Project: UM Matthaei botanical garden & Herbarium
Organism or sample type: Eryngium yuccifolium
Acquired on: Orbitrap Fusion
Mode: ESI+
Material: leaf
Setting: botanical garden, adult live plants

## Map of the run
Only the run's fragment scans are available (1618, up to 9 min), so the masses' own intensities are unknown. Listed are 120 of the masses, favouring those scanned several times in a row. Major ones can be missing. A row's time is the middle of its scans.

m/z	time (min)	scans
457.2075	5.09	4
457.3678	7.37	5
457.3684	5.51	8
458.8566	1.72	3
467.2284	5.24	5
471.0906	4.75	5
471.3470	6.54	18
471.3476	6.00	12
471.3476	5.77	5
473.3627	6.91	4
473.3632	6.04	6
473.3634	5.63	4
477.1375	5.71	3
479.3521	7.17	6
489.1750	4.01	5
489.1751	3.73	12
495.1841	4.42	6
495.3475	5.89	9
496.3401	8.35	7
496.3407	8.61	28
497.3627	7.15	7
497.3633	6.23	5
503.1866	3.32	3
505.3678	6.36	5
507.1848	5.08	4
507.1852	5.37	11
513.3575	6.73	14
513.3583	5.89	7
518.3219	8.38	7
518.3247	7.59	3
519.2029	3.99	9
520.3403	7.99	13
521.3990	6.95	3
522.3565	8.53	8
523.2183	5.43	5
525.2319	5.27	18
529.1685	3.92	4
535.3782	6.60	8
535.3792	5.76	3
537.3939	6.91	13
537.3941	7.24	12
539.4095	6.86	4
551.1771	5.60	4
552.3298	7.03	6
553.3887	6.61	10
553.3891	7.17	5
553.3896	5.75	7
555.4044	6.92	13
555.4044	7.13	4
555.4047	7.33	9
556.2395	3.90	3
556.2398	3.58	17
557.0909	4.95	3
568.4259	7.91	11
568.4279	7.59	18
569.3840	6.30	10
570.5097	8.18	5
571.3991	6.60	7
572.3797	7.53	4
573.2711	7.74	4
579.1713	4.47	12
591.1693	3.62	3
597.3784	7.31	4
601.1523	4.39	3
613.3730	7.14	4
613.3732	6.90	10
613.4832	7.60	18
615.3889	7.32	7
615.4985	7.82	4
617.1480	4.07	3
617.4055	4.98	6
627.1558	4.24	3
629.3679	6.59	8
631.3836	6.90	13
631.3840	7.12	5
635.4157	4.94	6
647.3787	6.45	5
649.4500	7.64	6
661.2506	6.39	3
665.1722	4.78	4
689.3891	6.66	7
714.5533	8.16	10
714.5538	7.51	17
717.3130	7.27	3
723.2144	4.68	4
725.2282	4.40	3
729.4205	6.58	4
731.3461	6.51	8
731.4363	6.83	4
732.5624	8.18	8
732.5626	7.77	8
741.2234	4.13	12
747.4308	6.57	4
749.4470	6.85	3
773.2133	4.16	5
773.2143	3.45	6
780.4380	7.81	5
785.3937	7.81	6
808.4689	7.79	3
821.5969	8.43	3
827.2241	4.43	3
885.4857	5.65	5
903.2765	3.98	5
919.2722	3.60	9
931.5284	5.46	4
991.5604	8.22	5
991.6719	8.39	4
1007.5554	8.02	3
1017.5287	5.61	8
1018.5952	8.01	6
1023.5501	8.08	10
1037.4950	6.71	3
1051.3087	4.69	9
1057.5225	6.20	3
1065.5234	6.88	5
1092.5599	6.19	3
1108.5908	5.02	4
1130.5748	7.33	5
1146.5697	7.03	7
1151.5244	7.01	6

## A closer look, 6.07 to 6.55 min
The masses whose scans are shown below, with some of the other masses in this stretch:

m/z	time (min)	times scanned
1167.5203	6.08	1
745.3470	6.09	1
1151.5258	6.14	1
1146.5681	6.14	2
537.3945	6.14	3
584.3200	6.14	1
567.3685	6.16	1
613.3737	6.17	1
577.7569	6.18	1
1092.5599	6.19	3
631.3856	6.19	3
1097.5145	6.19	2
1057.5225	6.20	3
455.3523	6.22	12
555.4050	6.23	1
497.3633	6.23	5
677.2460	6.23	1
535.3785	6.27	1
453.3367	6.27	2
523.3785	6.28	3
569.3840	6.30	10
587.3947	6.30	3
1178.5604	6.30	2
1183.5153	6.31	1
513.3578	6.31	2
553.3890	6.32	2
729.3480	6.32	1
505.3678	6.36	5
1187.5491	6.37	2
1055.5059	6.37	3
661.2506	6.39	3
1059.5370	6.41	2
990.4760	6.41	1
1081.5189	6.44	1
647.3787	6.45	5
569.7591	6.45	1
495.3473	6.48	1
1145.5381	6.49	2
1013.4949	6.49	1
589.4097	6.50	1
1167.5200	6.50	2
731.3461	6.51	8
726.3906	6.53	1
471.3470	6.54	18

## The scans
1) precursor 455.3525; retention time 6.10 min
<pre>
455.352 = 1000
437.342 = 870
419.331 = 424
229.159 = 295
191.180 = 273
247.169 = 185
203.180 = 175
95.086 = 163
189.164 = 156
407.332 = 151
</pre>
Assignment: The ion is C30H47O3+. (p = 1.00). Likely class: Prenol lipids.
Annotated peaks: 95.086 C7H11+; 189.164 C14H21+; 191.180 C14H23+; 203.180 C15H23+; 229.159 C16H21O+; 247.169 C16H23O2+; 407.332 C29H43O+; 419.331 C30H43O+; 437.342 C30H45O2+; 455.352 precursor

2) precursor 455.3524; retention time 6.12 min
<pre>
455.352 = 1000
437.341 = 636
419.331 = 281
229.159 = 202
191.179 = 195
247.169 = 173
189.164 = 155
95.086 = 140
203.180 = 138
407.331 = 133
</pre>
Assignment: The ion is C30H47O3+. (p = 1.00).
Annotated peaks: 95.086 C7H11+; 189.164 C14H21+; 191.179 C14H23+; 203.180 C15H23+; 229.159 C16H21O+; 247.169 C16H23O2+; 407.331 C29H43O+; 419.331 C30H43O+; 437.341 C30H45O2+; 455.352 precursor

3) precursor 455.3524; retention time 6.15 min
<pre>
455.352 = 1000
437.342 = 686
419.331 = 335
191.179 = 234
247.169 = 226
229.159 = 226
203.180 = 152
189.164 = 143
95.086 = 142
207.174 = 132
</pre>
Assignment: The ion is C30H47O3+. (p = 1.00). Likely class: Prenol lipids.
Annotated peaks: 95.086 C7H11+; 189.164 C14H21+; 191.179 C14H23+; 203.180 C15H23+; 207.174 C14H23O+; 229.159 C16H21O+; 247.169 C16H23O2+; 419.331 C30H43O+; 437.342 C30H45O2+; 455.352 precursor

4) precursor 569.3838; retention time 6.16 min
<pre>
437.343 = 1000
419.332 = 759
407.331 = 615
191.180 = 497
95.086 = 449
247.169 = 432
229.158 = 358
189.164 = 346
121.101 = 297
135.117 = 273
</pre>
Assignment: The ion is C35H53O6+. (p = 0.99).
Annotated peaks: 95.086 C7H11+; 121.101 C9H13+; 135.117 C10H15+; 189.164 C14H21+; 191.180 C14H23+; 407.331 C29H43O+; 419.332 C30H43O+; 437.343 C30H45O2+

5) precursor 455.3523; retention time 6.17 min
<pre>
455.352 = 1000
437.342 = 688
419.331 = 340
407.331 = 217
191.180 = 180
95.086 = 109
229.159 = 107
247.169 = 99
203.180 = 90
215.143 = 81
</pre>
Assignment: The ion is C30H47O3+. (p = 1.00). Likely class: Prenol lipids. Possibly formed in the source.
Annotated peaks: 95.086 C7H11+; 191.180 C14H23+; 203.180 C15H23+; 215.143 C15H19O+; 229.159 C16H21O+; 247.169 C16H23O2+; 407.331 C29H43O+; 419.331 C30H43O+; 437.342 C30H45O2+; 455.352 precursor

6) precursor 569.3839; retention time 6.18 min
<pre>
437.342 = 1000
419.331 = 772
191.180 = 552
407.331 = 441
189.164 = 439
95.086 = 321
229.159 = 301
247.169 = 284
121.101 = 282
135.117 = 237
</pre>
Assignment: The ion is C35H53O6+. (p = 0.99).
Annotated peaks: 95.086 C7H11+; 121.101 C9H13+; 135.117 C10H15+; 189.164 C14H21+; 191.180 C14H23+; 229.159 C16H21O+; 247.169 C16H23O2+; 407.331 C29H43O+; 419.331 C30H43O+; 437.342 C30H45O2+

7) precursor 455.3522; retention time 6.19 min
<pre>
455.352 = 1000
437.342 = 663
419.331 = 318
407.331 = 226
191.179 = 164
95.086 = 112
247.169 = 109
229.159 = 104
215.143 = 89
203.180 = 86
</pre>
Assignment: The ion is C30H47O3+. (p = 1.00). Likely class: Prenol lipids. Possibly formed in the source.
Annotated peaks: 95.086 C7H11+; 191.179 C14H23+; 203.180 C15H23+; 215.143 C15H19O+; 229.159 C16H21O+; 247.169 C16H23O2+; 407.331 C29H43O+; 419.331 C30H43O+; 437.342 C30H45O2+; 455.352 precursor

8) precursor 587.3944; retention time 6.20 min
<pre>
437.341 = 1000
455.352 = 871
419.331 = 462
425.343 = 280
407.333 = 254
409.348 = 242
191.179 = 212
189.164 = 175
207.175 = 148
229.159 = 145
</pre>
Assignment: The ion is C35H55O7+. (p = 0.99). Likely class: Prenol lipids.
Annotated peaks: 189.164 C14H21+; 191.179 C14H23+; 207.175 C14H23O+; 229.159 C16H21O+; 407.333 C29H43O+; 409.348 C29H45O+; 419.331 C30H43O+; 425.343 C29H45O2+; 437.341 C30H45O2+; 455.352 C30H47O3+

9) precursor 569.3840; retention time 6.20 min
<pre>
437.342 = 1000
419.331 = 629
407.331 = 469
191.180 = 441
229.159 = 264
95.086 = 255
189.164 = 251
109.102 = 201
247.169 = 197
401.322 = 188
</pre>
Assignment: The ion is C35H53O6+. (p = 0.99).
Annotated peaks: 95.086 C7H11+; 109.102 C8H13+; 189.164 C14H21+; 191.180 C14H23+; 229.159 C16H21O+; 247.169 C16H23O2+; 401.322 C30H41+; 407.331 C29H43O+; 419.331 C30H43O+; 437.342 C30H45O2+

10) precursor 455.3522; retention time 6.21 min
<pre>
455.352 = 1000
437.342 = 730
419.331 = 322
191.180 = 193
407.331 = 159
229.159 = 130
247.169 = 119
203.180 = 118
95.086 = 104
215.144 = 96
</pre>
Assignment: The ion is C30H47O3+. (p = 1.00). Likely class: Prenol lipids. Possibly formed in the source.
Annotated peaks: 95.086 C7H11+; 191.180 C14H23+; 203.180 C15H23+; 215.144 C15H19O+; 229.159 C16H21O+; 247.169 C16H23O2+; 407.331 C29H43O+; 419.331 C30H43O+; 437.342 C30H45O2+; 455.352 precursor

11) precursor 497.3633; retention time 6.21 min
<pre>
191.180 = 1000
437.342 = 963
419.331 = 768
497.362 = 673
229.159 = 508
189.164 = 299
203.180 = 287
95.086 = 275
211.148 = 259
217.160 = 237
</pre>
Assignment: The ion is C32H49O4+. (p = 1.00).
Annotated peaks: 95.086 C7H11+; 189.164 C14H21+; 191.180 C14H23+; 203.180 C15H23+; 211.148 C16H19+; 217.160 C15H21O+; 229.159 C16H21O+; 419.331 C30H43O+; 437.342 C30H45O2+; 497.362 precursor

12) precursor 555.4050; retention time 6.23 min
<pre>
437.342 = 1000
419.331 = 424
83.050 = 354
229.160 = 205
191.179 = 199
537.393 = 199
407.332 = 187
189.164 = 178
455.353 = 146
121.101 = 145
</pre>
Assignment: The ion is C35H55O5+. (p = 1.00). Likely class: Prenol lipids.
Annotated peaks: 83.050 C5H7O+; 121.101 C9H13+; 189.164 C14H21+; 191.179 C14H23+; 229.160 C16H21O+; 407.332 C29H43O+; 419.331 C30H43O+; 437.342 C30H45O2+; 455.353 C30H47O3+

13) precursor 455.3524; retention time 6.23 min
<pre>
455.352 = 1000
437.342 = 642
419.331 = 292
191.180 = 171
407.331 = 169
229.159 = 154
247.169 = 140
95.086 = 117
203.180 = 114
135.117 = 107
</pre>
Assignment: The ion is C30H47O3+. (p = 1.00). Likely class: Prenol lipids. Possibly formed in the source.
Annotated peaks: 95.086 C7H11+; 135.117 C10H15+; 191.180 C14H23+; 203.180 C15H23+; 229.159 C16H21O+; 247.169 C16H23O2+; 407.331 C29H43O+; 419.331 C30H43O+; 437.342 C30H45O2+; 455.352 precursor

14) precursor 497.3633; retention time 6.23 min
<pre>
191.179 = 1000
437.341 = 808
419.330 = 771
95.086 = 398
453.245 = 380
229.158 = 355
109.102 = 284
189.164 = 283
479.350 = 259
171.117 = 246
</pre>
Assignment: The ion is C32H49O4+. (p = 1.00). Likely class: Prenol lipids.
Annotated peaks: 95.086 C7H11+; 109.102 C8H13+; 171.117 C13H15+; 189.164 C14H21+; 191.179 C14H23+

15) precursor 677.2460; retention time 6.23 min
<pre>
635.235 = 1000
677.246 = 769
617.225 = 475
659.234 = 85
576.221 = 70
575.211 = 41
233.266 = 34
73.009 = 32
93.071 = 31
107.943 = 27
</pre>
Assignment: Tentative composition C33H41O15+. (p = 0.52).
Annotated peaks: 617.225 C31H37O13+; 635.235 C31H39O14+; 659.234 C33H39O14+; 677.246 precursor

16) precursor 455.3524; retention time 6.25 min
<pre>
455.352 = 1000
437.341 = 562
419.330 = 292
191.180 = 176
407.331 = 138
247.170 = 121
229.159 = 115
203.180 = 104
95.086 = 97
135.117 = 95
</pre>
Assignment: The ion is C30H47O3+. Possibly formed in the source. (p = 1.00).
Annotated peaks: 95.086 C7H11+; 135.117 C10H15+; 191.180 C14H23+; 203.180 C15H23+; 229.159 C16H21O+; 247.170 C16H23O2+; 407.331 C29H43O+; 437.341 C30H45O2+; 455.352 precursor

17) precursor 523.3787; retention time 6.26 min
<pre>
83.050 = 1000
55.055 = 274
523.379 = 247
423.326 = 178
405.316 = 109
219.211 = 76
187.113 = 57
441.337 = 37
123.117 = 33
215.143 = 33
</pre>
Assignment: The ion is C34H51O4+. (p = 0.94).
Annotated peaks: 55.055 C4H7+; 83.050 C5H7O+; 187.113 C13H15O+; 219.211 C16H27+; 405.316 C29H41O+; 423.326 C29H43O2+; 523.379 precursor

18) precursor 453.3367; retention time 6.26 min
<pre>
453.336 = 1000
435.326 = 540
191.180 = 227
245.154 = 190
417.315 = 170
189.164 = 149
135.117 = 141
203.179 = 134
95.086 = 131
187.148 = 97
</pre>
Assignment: The ion is C30H45O3+. Possibly formed in the source. (p = 1.00).
Annotated peaks: 95.086 C7H11+; 135.117 C10H15+; 187.148 C14H19+; 189.164 C14H21+; 191.180 C14H23+; 203.179 C15H23+; 245.154 C16H21O2+; 417.315 C30H41O+; 435.326 C30H43O2+; 453.336 precursor

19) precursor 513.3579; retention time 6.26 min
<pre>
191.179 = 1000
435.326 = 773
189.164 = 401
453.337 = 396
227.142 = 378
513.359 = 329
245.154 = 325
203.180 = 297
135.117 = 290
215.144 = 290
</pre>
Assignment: The ion is C32H49O5+. (p = 1.00). Likely class: Prenol lipids. Possibly formed in the source.
Annotated peaks: 135.117 C10H15+; 189.164 C14H21+; 191.179 C14H23+; 203.180 C15H23+; 215.144 C15H19O+; 245.154 C16H21O2+; 435.326 C30H43O2+; 453.337 C30H45O3+; 513.359 precursor

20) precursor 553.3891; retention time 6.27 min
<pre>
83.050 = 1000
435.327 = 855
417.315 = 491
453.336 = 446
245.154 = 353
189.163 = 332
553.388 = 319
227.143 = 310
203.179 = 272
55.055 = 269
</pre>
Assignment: The ion is C35H53O5+. (p = 1.00). Likely class: Prenol lipids.
Annotated peaks: 55.055 C4H7+; 83.050 C5H7O+; 189.163 C14H21+; 227.143 C16H19O+; 245.154 C16H21O2+; 435.327 C30H43O2+; 553.388 precursor

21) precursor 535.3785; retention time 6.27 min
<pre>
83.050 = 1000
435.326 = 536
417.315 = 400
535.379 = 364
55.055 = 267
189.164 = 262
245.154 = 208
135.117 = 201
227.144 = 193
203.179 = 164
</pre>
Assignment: Tentative composition C35H51O4+. (p = 0.89). Likely class: Prenol lipids.
Annotated peaks: 55.055 C4H7+; 83.050 C5H7O+; 135.117 C10H15+; 189.164 C14H21+; 203.179 C15H23+; 227.144 C16H19O+; 245.154 C16H21O2+; 417.315 C30H41O+; 435.326 C30H43O2+; 535.379 precursor

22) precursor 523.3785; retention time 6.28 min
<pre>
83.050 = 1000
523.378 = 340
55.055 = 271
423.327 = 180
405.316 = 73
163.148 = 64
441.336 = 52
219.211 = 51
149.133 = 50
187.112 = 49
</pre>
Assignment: The ion is C34H51O4+. (p = 0.94).
Annotated peaks: 55.055 C4H7+; 83.050 C5H7O+; 149.133 C11H17+; 163.148 C12H19+; 187.112 C13H15O+; 219.211 C16H27+; 405.316 C29H41O+; 423.327 C29H43O2+; 441.336 C29H45O3+; 523.378 precursor

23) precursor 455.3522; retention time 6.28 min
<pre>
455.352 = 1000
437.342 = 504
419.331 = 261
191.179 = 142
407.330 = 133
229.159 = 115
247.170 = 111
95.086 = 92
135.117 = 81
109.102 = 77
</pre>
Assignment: The ion is C30H47O3+. Possibly formed in the source. (p = 1.00).
Annotated peaks: 95.086 C7H11+; 109.102 C8H13+; 135.117 C10H15+; 191.179 C14H23+; 229.159 C16H21O+; 247.170 C16H23O2+; 419.331 C30H43O+; 437.342 C30H45O2+; 455.352 precursor

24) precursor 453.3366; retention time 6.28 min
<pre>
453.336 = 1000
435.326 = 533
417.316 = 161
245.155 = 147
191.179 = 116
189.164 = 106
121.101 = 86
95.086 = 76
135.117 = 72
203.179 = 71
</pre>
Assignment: The ion is C30H45O3+. (p = 1.00).
Annotated peaks: 95.086 C7H11+; 121.101 C9H13+; 135.117 C10H15+; 189.164 C14H21+; 191.179 C14H23+; 203.179 C15H23+; 245.155 C16H21O2+; 417.316 C30H41O+; 435.326 C30H43O2+; 453.336 precursor

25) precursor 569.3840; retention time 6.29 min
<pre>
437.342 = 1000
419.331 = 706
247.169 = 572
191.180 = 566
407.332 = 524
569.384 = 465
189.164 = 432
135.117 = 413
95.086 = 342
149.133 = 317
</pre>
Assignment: The ion is C35H53O6+. (p = 0.99).
Annotated peaks: 95.086 C7H11+; 135.117 C10H15+; 149.133 C11H17+; 189.164 C14H21+; 191.180 C14H23+; 247.169 C16H23O2+; 407.332 C29H43O+; 419.331 C30H43O+; 437.342 C30H45O2+; 569.384 precursor

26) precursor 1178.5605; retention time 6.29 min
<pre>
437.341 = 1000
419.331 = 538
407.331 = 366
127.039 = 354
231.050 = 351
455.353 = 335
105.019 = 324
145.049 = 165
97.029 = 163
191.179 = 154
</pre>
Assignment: C55H88NO26+; most likely C55H84O26 as [M+NH4]+. No structure assigned. (p = 0.92).
Annotated peaks: 97.029 C5H5O2+; 105.019 C3H5O4+; 127.039 C6H7O3+; 145.049 C6H9O4+; 231.050 C9H11O7+; 407.331 C29H43O+; 419.331 C30H43O+; 437.341 C30H45O2+; 455.353 C30H47O3+

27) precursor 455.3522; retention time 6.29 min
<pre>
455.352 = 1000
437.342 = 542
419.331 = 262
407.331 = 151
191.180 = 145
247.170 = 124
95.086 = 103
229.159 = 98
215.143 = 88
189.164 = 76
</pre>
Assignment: The ion is C30H47O3+. (p = 1.00). Likely class: Prenol lipids.
Annotated peaks: 95.086 C7H11+; 189.164 C14H21+; 191.180 C14H23+; 215.143 C15H19O+; 229.159 C16H21O+; 247.170 C16H23O2+; 407.331 C29H43O+; 419.331 C30H43O+; 437.342 C30H45O2+; 455.352 precursor

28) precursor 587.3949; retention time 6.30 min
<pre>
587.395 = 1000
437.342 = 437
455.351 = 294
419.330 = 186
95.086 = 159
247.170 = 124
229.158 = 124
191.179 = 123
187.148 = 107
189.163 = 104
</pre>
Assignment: The ion is C35H55O7+. (p = 0.99). Likely class: Prenol lipids.
Annotated peaks: 95.086 C7H11+; 187.148 C14H19+; 189.163 C14H21+; 191.179 C14H23+; 247.170 C16H23O2+; 437.342 C30H45O2+; 587.395 precursor

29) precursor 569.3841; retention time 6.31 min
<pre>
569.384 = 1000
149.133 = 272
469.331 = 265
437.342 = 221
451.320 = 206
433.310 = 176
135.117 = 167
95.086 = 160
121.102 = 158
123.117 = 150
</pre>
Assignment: The ion is C35H53O6+. (p = 0.98).
Annotated peaks: 95.086 C7H11+; 121.102 C9H13+; 123.117 C9H15+; 135.117 C10H15+; 149.133 C11H17+; 437.342 C30H45O2+; 469.331 C30H45O4+; 569.384 precursor

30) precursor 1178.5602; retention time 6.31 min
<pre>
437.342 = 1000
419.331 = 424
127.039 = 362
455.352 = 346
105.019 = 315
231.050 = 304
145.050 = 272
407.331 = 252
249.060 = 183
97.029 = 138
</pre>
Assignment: C55H88NO26+; most likely C55H84O26 as [M+NH4]+. No structure assigned. (p = 0.93).
Annotated peaks: 97.029 C5H5O2+; 105.019 C3H5O4+; 127.039 C6H7O3+; 145.050 C6H9O4+; 231.050 C9H11O7+; 249.060 C9H13O8+; 407.331 C29H43O+; 419.331 C30H43O+; 437.342 C30H45O2+; 455.352 C30H47O3+

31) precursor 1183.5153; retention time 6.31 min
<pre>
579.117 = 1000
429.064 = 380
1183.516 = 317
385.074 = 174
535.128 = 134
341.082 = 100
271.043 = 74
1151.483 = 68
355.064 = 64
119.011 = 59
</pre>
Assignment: Appears at about the same time as scan 26, and together they fit one molecule, C55H84O26, as [M+NH4]+ there and [M+Na]+ here. The ion is then C55H84NaO26+.

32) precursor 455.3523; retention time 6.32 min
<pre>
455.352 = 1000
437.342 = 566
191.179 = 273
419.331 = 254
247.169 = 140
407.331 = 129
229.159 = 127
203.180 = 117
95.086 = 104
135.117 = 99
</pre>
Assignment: The ion is C30H47O3+. (p = 1.00). Likely class: Prenol lipids.
Annotated peaks: 95.086 C7H11+; 135.117 C10H15+; 191.179 C14H23+; 203.180 C15H23+; 229.159 C16H21O+; 247.169 C16H23O2+; 407.331 C29H43O+; 419.331 C30H43O+; 437.342 C30H45O2+; 455.352 precursor

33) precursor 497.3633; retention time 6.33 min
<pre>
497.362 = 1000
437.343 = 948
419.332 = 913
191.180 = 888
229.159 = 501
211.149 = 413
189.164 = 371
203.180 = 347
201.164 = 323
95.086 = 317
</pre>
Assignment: The ion is C32H49O4+. (p = 1.00). Likely class: Prenol lipids.
Annotated peaks: 95.086 C7H11+; 189.164 C14H21+; 191.180 C14H23+; 201.164 C15H21+; 203.180 C15H23+; 211.149 C16H19+; 229.159 C16H21O+; 419.332 C30H43O+; 437.343 C30H45O2+; 497.362 precursor

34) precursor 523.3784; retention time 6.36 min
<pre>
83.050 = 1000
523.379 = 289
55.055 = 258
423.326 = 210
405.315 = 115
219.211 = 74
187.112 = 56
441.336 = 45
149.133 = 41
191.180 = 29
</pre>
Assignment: The ion is C34H51O4+. (p = 0.94).
Annotated peaks: 55.055 C4H7+; 83.050 C5H7O+; 149.133 C11H17+; 187.112 C13H15O+; 219.211 C16H27+; 405.315 C29H41O+; 423.326 C29H43O2+; 441.336 C29H45O3+; 523.379 precursor

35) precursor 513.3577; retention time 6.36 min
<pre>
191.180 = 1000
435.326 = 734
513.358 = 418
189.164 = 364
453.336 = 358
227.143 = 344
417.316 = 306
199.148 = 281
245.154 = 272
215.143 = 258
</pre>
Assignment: The ion is C32H49O5+. (p = 1.00). Likely class: Prenol lipids.
Annotated peaks: 189.164 C14H21+; 191.180 C14H23+; 199.148 C15H19+; 215.143 C15H19O+; 227.143 C16H19O+; 245.154 C16H21O2+; 417.316 C30H41O+; 435.326 C30H43O2+; 453.336 C30H45O3+; 513.358 precursor

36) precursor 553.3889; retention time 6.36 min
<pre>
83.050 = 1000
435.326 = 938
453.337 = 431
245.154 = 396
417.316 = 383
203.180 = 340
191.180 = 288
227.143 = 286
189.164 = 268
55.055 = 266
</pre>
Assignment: The ion is C35H53O5+. (p = 1.00).
Annotated peaks: 55.055 C4H7+; 83.050 C5H7O+; 189.164 C14H21+; 191.180 C14H23+; 203.180 C15H23+; 227.143 C16H19O+; 245.154 C16H21O2+; 417.316 C30H41O+; 435.326 C30H43O2+; 453.337 C30H45O3+

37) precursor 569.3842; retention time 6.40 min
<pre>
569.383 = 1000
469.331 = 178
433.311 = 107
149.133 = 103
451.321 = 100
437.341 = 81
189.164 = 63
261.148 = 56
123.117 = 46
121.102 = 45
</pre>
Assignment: The ion is C35H53O6+. (p = 0.98).
Annotated peaks: 121.102 C9H13+; 123.117 C9H15+; 149.133 C11H17+; 189.164 C14H21+; 433.311 C30H41O2+; 451.321 C30H43O3+; 469.331 C30H45O4+; 569.383 precursor

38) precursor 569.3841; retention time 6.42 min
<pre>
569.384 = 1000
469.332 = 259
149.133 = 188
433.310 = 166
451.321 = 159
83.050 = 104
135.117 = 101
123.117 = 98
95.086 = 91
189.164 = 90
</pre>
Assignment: The ion is C35H53O6+. (p = 0.98).
Annotated peaks: 83.050 C5H7O+; 95.086 C7H11+; 123.117 C9H15+; 135.117 C10H15+; 149.133 C11H17+; 189.164 C14H21+; 433.310 C30H41O2+; 451.321 C30H43O3+; 469.332 C30H45O4+; 569.384 precursor

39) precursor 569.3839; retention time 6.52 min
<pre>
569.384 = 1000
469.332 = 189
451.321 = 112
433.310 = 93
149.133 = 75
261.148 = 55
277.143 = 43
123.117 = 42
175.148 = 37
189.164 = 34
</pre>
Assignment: The ion is C35H53O6+. (p = 0.98).
Annotated peaks: 123.117 C9H15+; 149.133 C11H17+; 175.148 C13H19+; 189.164 C14H21+; 277.143 C16H21O4+; 433.310 C30H41O2+; 451.321 C30H43O3+; 469.332 C30H45O4+; 569.384 precursor

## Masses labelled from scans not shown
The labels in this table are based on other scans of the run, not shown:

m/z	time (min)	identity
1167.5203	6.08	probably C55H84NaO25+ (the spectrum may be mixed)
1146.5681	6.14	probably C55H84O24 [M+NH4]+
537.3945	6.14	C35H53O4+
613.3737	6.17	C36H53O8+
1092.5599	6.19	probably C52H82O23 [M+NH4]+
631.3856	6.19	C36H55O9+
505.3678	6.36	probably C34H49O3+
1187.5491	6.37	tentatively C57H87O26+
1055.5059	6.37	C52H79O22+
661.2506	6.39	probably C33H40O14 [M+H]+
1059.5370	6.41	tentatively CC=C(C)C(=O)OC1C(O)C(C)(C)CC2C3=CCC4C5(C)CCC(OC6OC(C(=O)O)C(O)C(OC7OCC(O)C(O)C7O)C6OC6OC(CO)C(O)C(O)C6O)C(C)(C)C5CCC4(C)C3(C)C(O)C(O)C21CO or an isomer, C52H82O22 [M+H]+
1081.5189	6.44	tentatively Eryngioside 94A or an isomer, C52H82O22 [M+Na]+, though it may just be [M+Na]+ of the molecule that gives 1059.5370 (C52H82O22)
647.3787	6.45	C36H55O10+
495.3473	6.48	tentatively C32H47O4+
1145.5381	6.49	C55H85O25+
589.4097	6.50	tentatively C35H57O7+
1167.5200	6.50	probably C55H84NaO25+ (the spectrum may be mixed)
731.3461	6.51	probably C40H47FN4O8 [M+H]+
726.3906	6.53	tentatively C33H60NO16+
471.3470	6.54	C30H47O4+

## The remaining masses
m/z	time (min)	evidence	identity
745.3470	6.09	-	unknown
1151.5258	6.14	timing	probably [M+Na]+ of the molecule that gives 1146.5681 (C55H84O24)
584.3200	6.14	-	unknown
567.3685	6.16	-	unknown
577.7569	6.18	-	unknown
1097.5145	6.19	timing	probably [M+Na]+ of the molecule that gives 1092.5599 (C52H82O23)
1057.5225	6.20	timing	probably [M+H-H2O]+ of the molecule that gives 1092.5599 (C52H82O23)
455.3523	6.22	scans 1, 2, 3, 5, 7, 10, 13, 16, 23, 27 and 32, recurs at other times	C30H47O3+ (perhaps background, or a peak's tail)
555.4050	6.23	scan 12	C35H55O5+
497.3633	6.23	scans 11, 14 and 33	C32H49O4+
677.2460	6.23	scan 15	tentatively C33H41O15+
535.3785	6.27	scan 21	tentatively C35H51O4+
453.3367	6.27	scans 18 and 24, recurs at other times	C30H45O3+ (perhaps background, or a peak's tail)
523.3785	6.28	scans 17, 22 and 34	C34H51O4+
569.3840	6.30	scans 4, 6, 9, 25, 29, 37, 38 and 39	C35H53O6+
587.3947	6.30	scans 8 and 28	C35H55O7+
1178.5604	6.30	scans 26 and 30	probably C55H84O26 [M+NH4]+
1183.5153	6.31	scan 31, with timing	probably [M+Na]+ of the molecule that gives 1178.5604 (C55H84O26)
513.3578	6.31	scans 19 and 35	C32H49O5+
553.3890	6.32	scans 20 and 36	C35H53O5+
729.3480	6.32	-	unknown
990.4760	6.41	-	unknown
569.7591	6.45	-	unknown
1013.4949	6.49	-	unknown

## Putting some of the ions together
- At 6.14 min, 2 masses probably come from one molecule, C55H84O24: 1146.5681 [M+NH4]+ and 1151.5258 [M+Na]+.
- At 6.19 min, 3 masses probably come from one molecule, C52H82O23: 1092.5599 [M+NH4]+, 1097.5145 [M+Na]+ and 1057.5225 [M+H-H2O]+.
- At 6.30 min, 2 masses probably come from one molecule, C55H84O26: 1178.5604 [M+NH4]+ and 1183.5153 [M+Na]+.